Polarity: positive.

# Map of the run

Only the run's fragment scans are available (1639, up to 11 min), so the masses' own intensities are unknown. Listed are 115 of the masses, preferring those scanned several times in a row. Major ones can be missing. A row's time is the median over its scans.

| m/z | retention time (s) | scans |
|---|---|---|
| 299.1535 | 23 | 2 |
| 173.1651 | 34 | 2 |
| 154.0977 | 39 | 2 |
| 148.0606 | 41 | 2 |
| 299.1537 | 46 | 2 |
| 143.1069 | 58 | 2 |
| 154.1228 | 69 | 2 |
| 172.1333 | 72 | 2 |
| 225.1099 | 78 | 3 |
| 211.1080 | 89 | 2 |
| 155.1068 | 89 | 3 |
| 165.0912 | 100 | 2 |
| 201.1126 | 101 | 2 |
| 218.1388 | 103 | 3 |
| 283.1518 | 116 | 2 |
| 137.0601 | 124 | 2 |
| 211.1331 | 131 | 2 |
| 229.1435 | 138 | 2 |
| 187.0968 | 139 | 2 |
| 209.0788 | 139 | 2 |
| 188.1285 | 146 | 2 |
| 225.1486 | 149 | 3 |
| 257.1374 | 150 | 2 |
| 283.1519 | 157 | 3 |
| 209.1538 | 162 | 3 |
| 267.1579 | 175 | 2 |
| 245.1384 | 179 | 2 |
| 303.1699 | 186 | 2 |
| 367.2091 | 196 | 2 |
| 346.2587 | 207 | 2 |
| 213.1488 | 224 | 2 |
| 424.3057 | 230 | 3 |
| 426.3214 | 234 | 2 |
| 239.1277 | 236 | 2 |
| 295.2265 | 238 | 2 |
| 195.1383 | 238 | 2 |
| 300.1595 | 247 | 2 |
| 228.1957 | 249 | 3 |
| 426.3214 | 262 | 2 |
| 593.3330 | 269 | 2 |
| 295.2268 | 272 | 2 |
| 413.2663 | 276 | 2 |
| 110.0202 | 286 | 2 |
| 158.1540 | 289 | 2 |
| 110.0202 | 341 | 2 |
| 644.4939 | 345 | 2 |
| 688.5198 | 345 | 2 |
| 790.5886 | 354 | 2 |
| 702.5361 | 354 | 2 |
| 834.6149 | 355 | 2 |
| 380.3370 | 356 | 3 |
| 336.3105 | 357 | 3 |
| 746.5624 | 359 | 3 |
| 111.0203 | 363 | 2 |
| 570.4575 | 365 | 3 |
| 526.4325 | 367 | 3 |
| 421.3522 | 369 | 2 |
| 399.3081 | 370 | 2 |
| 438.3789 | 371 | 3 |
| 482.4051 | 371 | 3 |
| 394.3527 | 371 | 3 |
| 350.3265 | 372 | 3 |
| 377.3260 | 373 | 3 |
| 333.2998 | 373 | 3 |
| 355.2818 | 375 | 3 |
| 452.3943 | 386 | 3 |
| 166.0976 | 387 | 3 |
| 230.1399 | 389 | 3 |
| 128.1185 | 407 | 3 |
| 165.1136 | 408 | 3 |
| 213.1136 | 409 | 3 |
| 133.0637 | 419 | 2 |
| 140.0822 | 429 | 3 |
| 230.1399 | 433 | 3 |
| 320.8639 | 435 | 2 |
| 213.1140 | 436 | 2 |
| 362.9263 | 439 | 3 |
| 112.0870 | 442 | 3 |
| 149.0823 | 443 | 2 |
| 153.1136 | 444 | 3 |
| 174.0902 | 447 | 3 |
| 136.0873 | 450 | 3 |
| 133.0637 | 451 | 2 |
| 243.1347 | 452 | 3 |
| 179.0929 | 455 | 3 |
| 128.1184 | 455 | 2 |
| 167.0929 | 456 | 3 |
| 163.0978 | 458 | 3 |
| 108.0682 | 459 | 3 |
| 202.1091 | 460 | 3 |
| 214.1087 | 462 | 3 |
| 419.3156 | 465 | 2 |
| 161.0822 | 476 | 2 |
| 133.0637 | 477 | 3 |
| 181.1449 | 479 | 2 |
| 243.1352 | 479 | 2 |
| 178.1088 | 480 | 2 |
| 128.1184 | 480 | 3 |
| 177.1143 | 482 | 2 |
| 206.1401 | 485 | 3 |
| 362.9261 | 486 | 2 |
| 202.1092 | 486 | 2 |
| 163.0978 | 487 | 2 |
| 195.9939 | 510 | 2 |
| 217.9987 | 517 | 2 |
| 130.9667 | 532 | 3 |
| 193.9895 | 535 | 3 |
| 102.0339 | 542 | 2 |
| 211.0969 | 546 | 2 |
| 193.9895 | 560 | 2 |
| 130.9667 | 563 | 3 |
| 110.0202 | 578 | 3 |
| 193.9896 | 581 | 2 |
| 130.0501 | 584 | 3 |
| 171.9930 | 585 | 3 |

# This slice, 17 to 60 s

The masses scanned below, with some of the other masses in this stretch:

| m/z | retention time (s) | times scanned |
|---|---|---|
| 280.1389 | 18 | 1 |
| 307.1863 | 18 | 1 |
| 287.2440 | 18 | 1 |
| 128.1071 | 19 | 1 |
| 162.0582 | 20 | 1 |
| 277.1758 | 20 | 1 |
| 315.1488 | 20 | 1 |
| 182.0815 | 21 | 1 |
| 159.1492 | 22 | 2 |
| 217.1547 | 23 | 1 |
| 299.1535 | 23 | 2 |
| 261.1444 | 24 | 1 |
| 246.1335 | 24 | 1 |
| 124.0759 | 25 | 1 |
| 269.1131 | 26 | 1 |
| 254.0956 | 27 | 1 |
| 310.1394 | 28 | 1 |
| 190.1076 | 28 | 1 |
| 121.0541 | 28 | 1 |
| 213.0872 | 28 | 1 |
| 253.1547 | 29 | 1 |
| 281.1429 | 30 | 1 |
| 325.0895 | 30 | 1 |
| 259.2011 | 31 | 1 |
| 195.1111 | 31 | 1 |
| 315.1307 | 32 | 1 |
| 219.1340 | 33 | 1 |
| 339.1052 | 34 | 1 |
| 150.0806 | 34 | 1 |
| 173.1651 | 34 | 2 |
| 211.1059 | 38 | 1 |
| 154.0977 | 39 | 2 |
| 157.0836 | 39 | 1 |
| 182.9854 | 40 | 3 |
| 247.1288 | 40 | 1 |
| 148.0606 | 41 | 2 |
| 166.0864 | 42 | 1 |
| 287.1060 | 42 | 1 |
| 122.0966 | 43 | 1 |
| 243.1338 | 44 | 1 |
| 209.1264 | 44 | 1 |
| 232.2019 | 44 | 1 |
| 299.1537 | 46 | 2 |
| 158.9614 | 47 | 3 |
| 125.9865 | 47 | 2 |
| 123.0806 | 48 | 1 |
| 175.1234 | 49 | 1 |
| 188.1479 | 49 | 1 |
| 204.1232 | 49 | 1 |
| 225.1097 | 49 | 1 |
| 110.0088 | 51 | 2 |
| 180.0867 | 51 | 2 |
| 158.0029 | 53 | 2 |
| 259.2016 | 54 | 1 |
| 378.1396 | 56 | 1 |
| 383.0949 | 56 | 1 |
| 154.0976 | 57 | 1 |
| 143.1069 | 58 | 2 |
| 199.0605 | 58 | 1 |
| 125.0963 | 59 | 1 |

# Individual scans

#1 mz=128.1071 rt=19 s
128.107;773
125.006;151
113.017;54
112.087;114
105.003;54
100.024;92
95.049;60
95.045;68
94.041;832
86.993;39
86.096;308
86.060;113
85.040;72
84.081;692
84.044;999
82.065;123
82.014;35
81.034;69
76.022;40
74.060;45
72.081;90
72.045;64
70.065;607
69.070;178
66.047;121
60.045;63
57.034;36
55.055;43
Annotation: Likely formula C7H13NO ([M+H]+, ion C7H14NO+).
Peak formulas, by exact mass:
55.055 C4H7+
60.045 C2H6NO+
69.070 C5H9+
70.065 C4H8N+
72.045 C3H6NO+
72.081 C4H10N+
74.060 C3H8NO+
82.065 C5H8N+
84.044 C4H6NO+
84.081 C5H10N+
86.060 C4H8NO+
86.096 C5H12N+
128.107 C7H14NO+ (precursor)

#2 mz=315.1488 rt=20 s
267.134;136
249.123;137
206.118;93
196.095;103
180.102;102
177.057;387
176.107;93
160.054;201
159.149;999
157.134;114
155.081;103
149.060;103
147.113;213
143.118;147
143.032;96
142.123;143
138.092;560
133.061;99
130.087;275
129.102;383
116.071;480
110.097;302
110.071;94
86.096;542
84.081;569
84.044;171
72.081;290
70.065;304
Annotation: Low-mass fragments fit 159.149 C8H19N2O+, 157.134 C8H17N2O+, 155.081 C7H11N2O2+, 147.113 C6H15N2O2+, 143.118 C7H15N2O+, 142.123 C8H16NO+, 138.092 C8H12NO+, 130.087 C6H12NO2+, 129.102 C6H13N2O+, 116.071 C5H10NO2+, 110.097 C7H12N+, 110.071 C5H8N3+, 86.096 C5H12N+, 84.081 C5H10N+, 84.044 C4H6NO+, 72.081 C4H10N+, 70.065 C4H8N+. Ranked ion formulas (unconfirmed): C13H23N4O3S+ 0.38; C21H19N2O+ 0.10.

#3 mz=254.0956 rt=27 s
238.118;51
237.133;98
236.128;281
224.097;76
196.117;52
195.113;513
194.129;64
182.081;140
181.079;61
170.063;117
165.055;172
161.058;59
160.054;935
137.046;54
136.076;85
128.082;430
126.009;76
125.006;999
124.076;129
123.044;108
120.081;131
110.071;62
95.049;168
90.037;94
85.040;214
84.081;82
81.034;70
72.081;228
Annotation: Ion formula probably C11H16N3O2S+.
Peak formulas, by exact mass:
72.081 C4H10N+
81.034 C5H5O+
84.081 C5H10N+
85.040 C3H5N2O+
90.037 C3H8NS+
95.049 C6H7O+
110.071 C5H8N3+
120.081 C8H10N+
123.044 C7H7O2+
124.076 C7H10NO+
125.006 C6H5OS+
128.082 C5H10N3O+
136.076 C8H10NO+
160.054 C5H10N3OS+
170.063 C8H12NOS+
181.079 C9H13N2S+
194.129 C10H16N3O+
195.113 C10H15N2O2+

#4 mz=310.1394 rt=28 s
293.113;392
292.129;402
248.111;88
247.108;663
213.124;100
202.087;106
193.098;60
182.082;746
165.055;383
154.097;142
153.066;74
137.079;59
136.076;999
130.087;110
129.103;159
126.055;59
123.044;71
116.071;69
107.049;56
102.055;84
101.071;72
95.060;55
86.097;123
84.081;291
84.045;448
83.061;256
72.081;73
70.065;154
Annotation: Tentatively Gln-Tyr, NC(=O)CCC(N)C(=O)NC(Cc1ccc(O)cc1)C(=O)O or a related isomer (C14H19N3O5, [M+H]+). Class: Carboxylic acids and derivatives.
Peak formulas, by exact mass:
70.065 C4H8N+
72.081 C4H10N+
83.061 C4H7N2+
84.045 C4H6NO+
84.081 C5H10N+
86.097 C5H12N+
95.060 C5H7N2+
101.071 C4H9N2O+
102.055 C4H8NO2+
107.049 C7H7O+
116.071 C5H10NO2+
123.044 C7H7O2+
126.055 C6H8NO2+
129.103 C6H13N2O+
130.087 C6H12NO2+
136.076 C8H10NO+
153.066 C7H9N2O2+
154.097 C7H12N3O+
165.055 C9H9O3+
182.082 C9H12NO3+
193.098 C10H13N2O2+
202.087 C12H12NO2+
213.124 C10H17N2O3+
247.108 C13H15N2O3+
292.129 C14H18N3O4+
293.113 C14H17N2O5+

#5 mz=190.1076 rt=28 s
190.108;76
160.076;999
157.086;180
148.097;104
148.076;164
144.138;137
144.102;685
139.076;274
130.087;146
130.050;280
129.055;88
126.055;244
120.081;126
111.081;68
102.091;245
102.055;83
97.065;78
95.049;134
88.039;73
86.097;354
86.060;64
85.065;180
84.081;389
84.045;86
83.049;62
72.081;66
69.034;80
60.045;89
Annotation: Composition C8H16NO4+; not identified further. Class: Carboxylic acids and derivatives.
Peak formulas, by exact mass:
60.045 C2H6NO+
69.034 C4H5O+
72.081 C4H10N+
83.049 C5H7O+
84.045 C4H6NO+
84.081 C5H10N+
85.065 C5H9O+
86.060 C4H8NO+
86.097 C5H12N+
88.039 C3H6NO2+
95.049 C6H7O+
97.065 C6H9O+
102.055 C4H8NO2+
102.091 C5H12NO+
111.081 C7H11O+
126.055 C6H8NO2+
129.055 C6H9O3+
130.050 C5H8NO3+
130.087 C6H12NO2+
144.102 C7H14NO2+
148.097 C6H14NO3+
190.108 C8H16NO4+ (precursor)

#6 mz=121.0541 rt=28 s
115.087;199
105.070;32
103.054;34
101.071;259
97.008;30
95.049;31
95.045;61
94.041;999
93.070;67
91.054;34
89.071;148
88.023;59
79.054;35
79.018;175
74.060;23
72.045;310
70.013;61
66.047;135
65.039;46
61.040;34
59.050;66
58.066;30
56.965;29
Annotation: Low-mass fragments fit 79.018 C5H3O+, 59.050 C3H7O+.

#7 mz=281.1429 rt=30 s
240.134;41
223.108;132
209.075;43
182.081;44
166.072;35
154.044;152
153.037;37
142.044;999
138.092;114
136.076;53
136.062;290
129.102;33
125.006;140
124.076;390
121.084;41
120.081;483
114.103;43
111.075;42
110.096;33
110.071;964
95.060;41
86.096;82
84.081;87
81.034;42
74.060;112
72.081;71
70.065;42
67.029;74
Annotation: Ion formula probably C13H21N4OS+. This ion alone may not settle the call.
Peak formulas, by exact mass:
67.029 C3H3N2+
70.065 C4H8N+
72.081 C4H10N+
74.060 C3H8NO+
81.034 C5H5O+
84.081 C5H10N+
86.096 C5H12N+
95.060 C5H7N2+
110.071 C5H8N3+
114.103 C5H12N3+
120.081 C8H10N+
124.076 C7H10NO+
125.006 C6H5OS+
136.076 C8H10NO+
138.092 C8H12NO+
142.044 C5H8N3S+
154.044 C6H8N3S+
209.075 C10H13N2OS+

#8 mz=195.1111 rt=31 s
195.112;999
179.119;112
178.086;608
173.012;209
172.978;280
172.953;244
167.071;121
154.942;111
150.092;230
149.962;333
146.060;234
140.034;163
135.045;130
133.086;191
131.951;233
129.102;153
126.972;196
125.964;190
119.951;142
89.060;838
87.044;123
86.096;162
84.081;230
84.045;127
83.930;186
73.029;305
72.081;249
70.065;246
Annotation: Low-mass fragments fit 133.086 C6H13O3+, 129.102 C6H13N2O+, 89.060 C4H9O2+, 87.044 C4H7O2+, 86.096 C5H12N+, 84.081 C5H10N+, 84.045 C4H6NO+, 73.029 C3H5O2+, 72.081 C4H10N+, 70.065 C4H8N+.

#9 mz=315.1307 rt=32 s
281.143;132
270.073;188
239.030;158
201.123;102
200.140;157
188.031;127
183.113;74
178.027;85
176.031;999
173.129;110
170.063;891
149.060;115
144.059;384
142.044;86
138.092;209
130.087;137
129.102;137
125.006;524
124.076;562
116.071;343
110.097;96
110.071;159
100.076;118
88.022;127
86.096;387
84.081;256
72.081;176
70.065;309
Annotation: Losses from the precursor: H2S to 281.143, C2H7N to 270.073. Low-mass fragments fit 173.129 C8H17N2O2+, 138.092 C8H12NO+, 130.087 C6H12NO2+, 129.102 C6H13N2O+, 124.076 C7H10NO+, 116.071 C5H10NO2+, 110.097 C7H12N+, 110.071 C5H8N3+, 100.076 C5H10NO+, 86.096 C5H12N+, 84.081 C5H10N+, 72.081 C4H10N+, 70.065 C4H8N+.

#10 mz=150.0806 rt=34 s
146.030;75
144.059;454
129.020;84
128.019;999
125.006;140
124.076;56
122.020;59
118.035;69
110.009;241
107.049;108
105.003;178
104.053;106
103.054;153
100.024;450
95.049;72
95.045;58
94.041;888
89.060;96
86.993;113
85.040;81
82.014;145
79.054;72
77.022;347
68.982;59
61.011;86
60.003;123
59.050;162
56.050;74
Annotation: Low-mass fragments fit 107.049 C7H7O+, 103.054 C8H7+, 95.049 C6H7O+, 85.040 C3H5N2O+, 79.054 C6H7+, 56.050 C3H6N+.

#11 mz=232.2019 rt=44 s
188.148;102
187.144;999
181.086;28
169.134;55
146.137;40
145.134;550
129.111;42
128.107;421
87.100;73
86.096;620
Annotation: Likely formula C11H22N2O2 ([M+NH4]+, ion C11H26N3O2+). Class: Carboxylic acids and derivatives.
Peak formulas, by exact mass:
86.096 C5H12N+
128.107 C7H14NO+
145.134 C7H17N2O+
169.134 C9H17N2O+
187.144 C9H19N2O2+

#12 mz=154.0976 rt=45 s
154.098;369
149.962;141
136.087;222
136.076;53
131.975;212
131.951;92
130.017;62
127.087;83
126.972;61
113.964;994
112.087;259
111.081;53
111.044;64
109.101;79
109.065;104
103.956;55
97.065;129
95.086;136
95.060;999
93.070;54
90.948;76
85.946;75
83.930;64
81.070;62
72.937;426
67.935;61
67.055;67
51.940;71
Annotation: Tentatively N-Acetylhistamine, CC(=O)NCCc1c[nH]cn1 or a related isomer (C7H11N3O, [M+H]+).

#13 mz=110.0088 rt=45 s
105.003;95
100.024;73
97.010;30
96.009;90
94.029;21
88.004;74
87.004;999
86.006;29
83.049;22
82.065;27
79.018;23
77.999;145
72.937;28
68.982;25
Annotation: Reads as magnesium adduct ion (MgC3H4NO2+).

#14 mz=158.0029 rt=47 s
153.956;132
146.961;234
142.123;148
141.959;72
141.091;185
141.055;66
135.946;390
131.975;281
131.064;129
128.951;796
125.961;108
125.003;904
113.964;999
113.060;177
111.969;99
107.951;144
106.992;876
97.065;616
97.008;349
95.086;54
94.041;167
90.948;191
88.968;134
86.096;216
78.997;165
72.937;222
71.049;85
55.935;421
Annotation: Reads as iron adduct ion (FeC5H10O2+).

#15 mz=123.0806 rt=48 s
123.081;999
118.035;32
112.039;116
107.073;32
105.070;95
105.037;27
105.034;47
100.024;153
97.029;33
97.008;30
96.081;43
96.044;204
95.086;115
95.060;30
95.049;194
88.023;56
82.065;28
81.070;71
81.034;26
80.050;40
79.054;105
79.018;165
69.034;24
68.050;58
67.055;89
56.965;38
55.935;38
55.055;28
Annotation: Likely formula C8H10O ([M+H]+, ion C8H11O+).

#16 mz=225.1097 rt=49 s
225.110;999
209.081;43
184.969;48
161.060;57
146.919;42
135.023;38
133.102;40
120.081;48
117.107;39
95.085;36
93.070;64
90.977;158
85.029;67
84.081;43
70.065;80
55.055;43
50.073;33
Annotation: Low-mass fragments fit 120.081 C8H10N+, 95.085 C7H11+, 85.029 C4H5O2+, 84.081 C5H10N+, 70.065 C4H8N+, 55.055 C4H7+.

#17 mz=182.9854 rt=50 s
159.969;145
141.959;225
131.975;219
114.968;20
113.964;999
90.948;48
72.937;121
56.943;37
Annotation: Likely inorganic or metal-containing ion.

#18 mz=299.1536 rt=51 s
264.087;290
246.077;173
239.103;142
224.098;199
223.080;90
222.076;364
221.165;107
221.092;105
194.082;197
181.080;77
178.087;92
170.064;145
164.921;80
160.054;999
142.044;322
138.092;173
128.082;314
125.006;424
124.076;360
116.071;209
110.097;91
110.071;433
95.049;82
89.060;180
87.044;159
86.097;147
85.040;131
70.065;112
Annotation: Likely formula C13H22N4O2S ([M+H]+, ion C13H23N4O2S+). Class: Organonitrogen compounds. A better scan would help confirm this.
Peak formulas, by exact mass:
70.065 C4H8N+
85.040 C3H5N2O+
86.097 C5H12N+
87.044 C4H7O2+
95.049 C6H7O+
110.071 C5H8N3+
110.097 C7H12N+
116.071 C5H10NO2+
124.076 C7H10NO+
125.006 C6H5OS+
128.082 C5H10N3O+
138.092 C8H12NO+
142.044 C5H8N3S+
160.054 C5H10N3OS+
170.064 C8H12NOS+
178.087 C10H12NO2+
181.080 C9H13N2S+
221.165 C13H21N2O+
224.098 C11H16N2OS+•

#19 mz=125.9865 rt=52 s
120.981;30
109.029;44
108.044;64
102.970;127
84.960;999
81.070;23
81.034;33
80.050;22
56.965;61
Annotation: Reads as calcium adduct ion (CaC3H4NO2+).

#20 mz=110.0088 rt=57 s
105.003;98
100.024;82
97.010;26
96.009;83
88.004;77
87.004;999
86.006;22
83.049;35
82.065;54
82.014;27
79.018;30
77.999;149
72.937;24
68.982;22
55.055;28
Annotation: Reads as magnesium adduct ion (MgC3H4NO2+).

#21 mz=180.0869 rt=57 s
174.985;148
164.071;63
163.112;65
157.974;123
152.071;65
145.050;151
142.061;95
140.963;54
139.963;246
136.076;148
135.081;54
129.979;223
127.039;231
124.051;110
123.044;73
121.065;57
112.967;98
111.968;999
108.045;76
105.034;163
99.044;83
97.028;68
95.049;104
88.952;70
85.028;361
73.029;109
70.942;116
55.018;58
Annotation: Likely formula C6H10O5 ([M+NH4]+, ion C6H14NO5+). Much of the strong signal is not assigned to this ion.

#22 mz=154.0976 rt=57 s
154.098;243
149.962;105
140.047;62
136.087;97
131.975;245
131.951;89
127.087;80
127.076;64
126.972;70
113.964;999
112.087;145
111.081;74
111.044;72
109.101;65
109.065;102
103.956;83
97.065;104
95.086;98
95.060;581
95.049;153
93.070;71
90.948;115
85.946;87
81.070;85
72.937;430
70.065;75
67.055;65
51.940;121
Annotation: Composition C7H12N3O+; not identified further. Much of the strong signal is not assigned to this ion.

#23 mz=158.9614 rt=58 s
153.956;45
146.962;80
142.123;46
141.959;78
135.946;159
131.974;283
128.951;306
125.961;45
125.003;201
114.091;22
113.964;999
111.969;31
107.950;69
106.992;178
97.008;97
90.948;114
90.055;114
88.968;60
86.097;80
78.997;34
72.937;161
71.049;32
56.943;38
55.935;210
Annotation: Likely salt cluster ion.

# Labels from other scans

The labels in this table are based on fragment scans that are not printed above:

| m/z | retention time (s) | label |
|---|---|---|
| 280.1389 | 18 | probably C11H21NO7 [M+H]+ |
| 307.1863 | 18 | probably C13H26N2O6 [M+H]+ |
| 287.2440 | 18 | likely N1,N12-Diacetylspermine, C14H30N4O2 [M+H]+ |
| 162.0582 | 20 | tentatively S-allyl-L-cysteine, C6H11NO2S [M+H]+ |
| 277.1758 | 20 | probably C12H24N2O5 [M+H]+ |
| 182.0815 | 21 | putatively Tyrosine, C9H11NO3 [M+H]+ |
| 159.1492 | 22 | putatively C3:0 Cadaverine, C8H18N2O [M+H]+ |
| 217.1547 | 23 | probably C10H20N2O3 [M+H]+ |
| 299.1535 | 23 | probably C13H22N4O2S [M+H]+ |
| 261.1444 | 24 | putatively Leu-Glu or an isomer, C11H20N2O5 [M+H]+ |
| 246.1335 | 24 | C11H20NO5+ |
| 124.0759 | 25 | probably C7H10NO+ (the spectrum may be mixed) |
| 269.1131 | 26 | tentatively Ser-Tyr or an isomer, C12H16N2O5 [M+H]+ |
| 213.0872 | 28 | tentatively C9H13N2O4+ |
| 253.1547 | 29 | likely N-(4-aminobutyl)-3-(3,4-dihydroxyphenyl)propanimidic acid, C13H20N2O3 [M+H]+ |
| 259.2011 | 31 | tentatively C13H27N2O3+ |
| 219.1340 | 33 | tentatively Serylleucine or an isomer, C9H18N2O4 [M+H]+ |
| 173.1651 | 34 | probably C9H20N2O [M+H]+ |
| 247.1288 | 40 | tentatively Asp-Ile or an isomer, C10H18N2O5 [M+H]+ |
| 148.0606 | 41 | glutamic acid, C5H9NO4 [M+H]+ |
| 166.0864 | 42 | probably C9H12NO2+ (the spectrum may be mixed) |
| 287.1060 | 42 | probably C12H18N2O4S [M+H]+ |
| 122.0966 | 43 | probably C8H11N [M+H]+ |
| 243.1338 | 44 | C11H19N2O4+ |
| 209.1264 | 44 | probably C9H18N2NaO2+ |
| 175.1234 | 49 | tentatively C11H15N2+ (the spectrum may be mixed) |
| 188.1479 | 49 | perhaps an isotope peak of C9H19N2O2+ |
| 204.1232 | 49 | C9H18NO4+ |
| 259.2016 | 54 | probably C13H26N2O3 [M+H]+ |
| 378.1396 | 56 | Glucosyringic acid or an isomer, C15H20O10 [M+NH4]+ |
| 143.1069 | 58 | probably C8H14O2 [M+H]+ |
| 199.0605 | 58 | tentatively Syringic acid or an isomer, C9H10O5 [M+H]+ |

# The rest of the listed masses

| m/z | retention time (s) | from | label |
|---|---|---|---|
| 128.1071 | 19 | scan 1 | probably C7H13NO [M+H]+ |
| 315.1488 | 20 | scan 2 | unlabelled |
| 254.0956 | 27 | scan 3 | tentatively C11H16N3O2S+ |
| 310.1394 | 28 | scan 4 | tentatively Gln-Tyr or an isomer, C14H19N3O5 [M+H]+ |
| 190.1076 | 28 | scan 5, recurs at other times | C8H16NO4+ (perhaps background, or a peak's tail) |
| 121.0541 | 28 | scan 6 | unlabelled |
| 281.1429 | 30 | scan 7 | tentatively C13H21N4OS+ |
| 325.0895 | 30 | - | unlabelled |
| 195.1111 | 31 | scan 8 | unlabelled |
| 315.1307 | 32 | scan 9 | unlabelled |
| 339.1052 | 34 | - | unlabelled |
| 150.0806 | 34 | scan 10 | unlabelled |
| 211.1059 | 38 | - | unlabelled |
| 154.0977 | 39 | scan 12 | tentatively N-Acetylhistamine or an isomer, C7H11N3O [M+H]+ |
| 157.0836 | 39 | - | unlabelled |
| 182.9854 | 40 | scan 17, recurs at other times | probably an inorganic or metal-containing ion (perhaps background, or a peak's tail) |
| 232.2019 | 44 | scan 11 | probably C11H22N2O2 [M+NH4]+ |
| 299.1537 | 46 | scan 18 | probably C13H22N4O2S [M+H]+ |
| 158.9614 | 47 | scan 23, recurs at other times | probably a salt cluster ion (perhaps background, or a peak's tail) |
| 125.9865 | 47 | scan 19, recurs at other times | probably a calcium adduct ion (perhaps background, or a peak's tail) |
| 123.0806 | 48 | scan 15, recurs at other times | probably C8H10O [M+H]+ (perhaps background, or a peak's tail) |
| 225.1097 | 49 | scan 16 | unlabelled |
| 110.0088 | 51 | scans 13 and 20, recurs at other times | probably a magnesium adduct ion (perhaps background, or a peak's tail) |
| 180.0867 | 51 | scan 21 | probably C6H10O5 [M+NH4]+ (the spectrum may be mixed) |
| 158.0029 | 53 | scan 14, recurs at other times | probably an iron adduct ion (perhaps background, or a peak's tail) |
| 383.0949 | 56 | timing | probably [M+Na]+ of the molecule that gives 378.1396 (Glucosyringic acid or an isomer) |
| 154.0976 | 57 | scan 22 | probably C7H12N3O+ (the spectrum may be mixed) |
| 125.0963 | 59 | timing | probably [M+H-H2O]+ of the molecule that gives 143.1069 (C8H14O2) |

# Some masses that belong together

- At 56 s, 2 masses probably come from one molecule, Glucosyringic acid or an isomer (C15H20O10): 378.1396 [M+NH4]+ and 383.0949 [M+Na]+.
- At 58 s, 2 masses probably come from one molecule, C8H14O2: 143.1069 [M+H]+ and 125.0963 [M+H-H2O]+.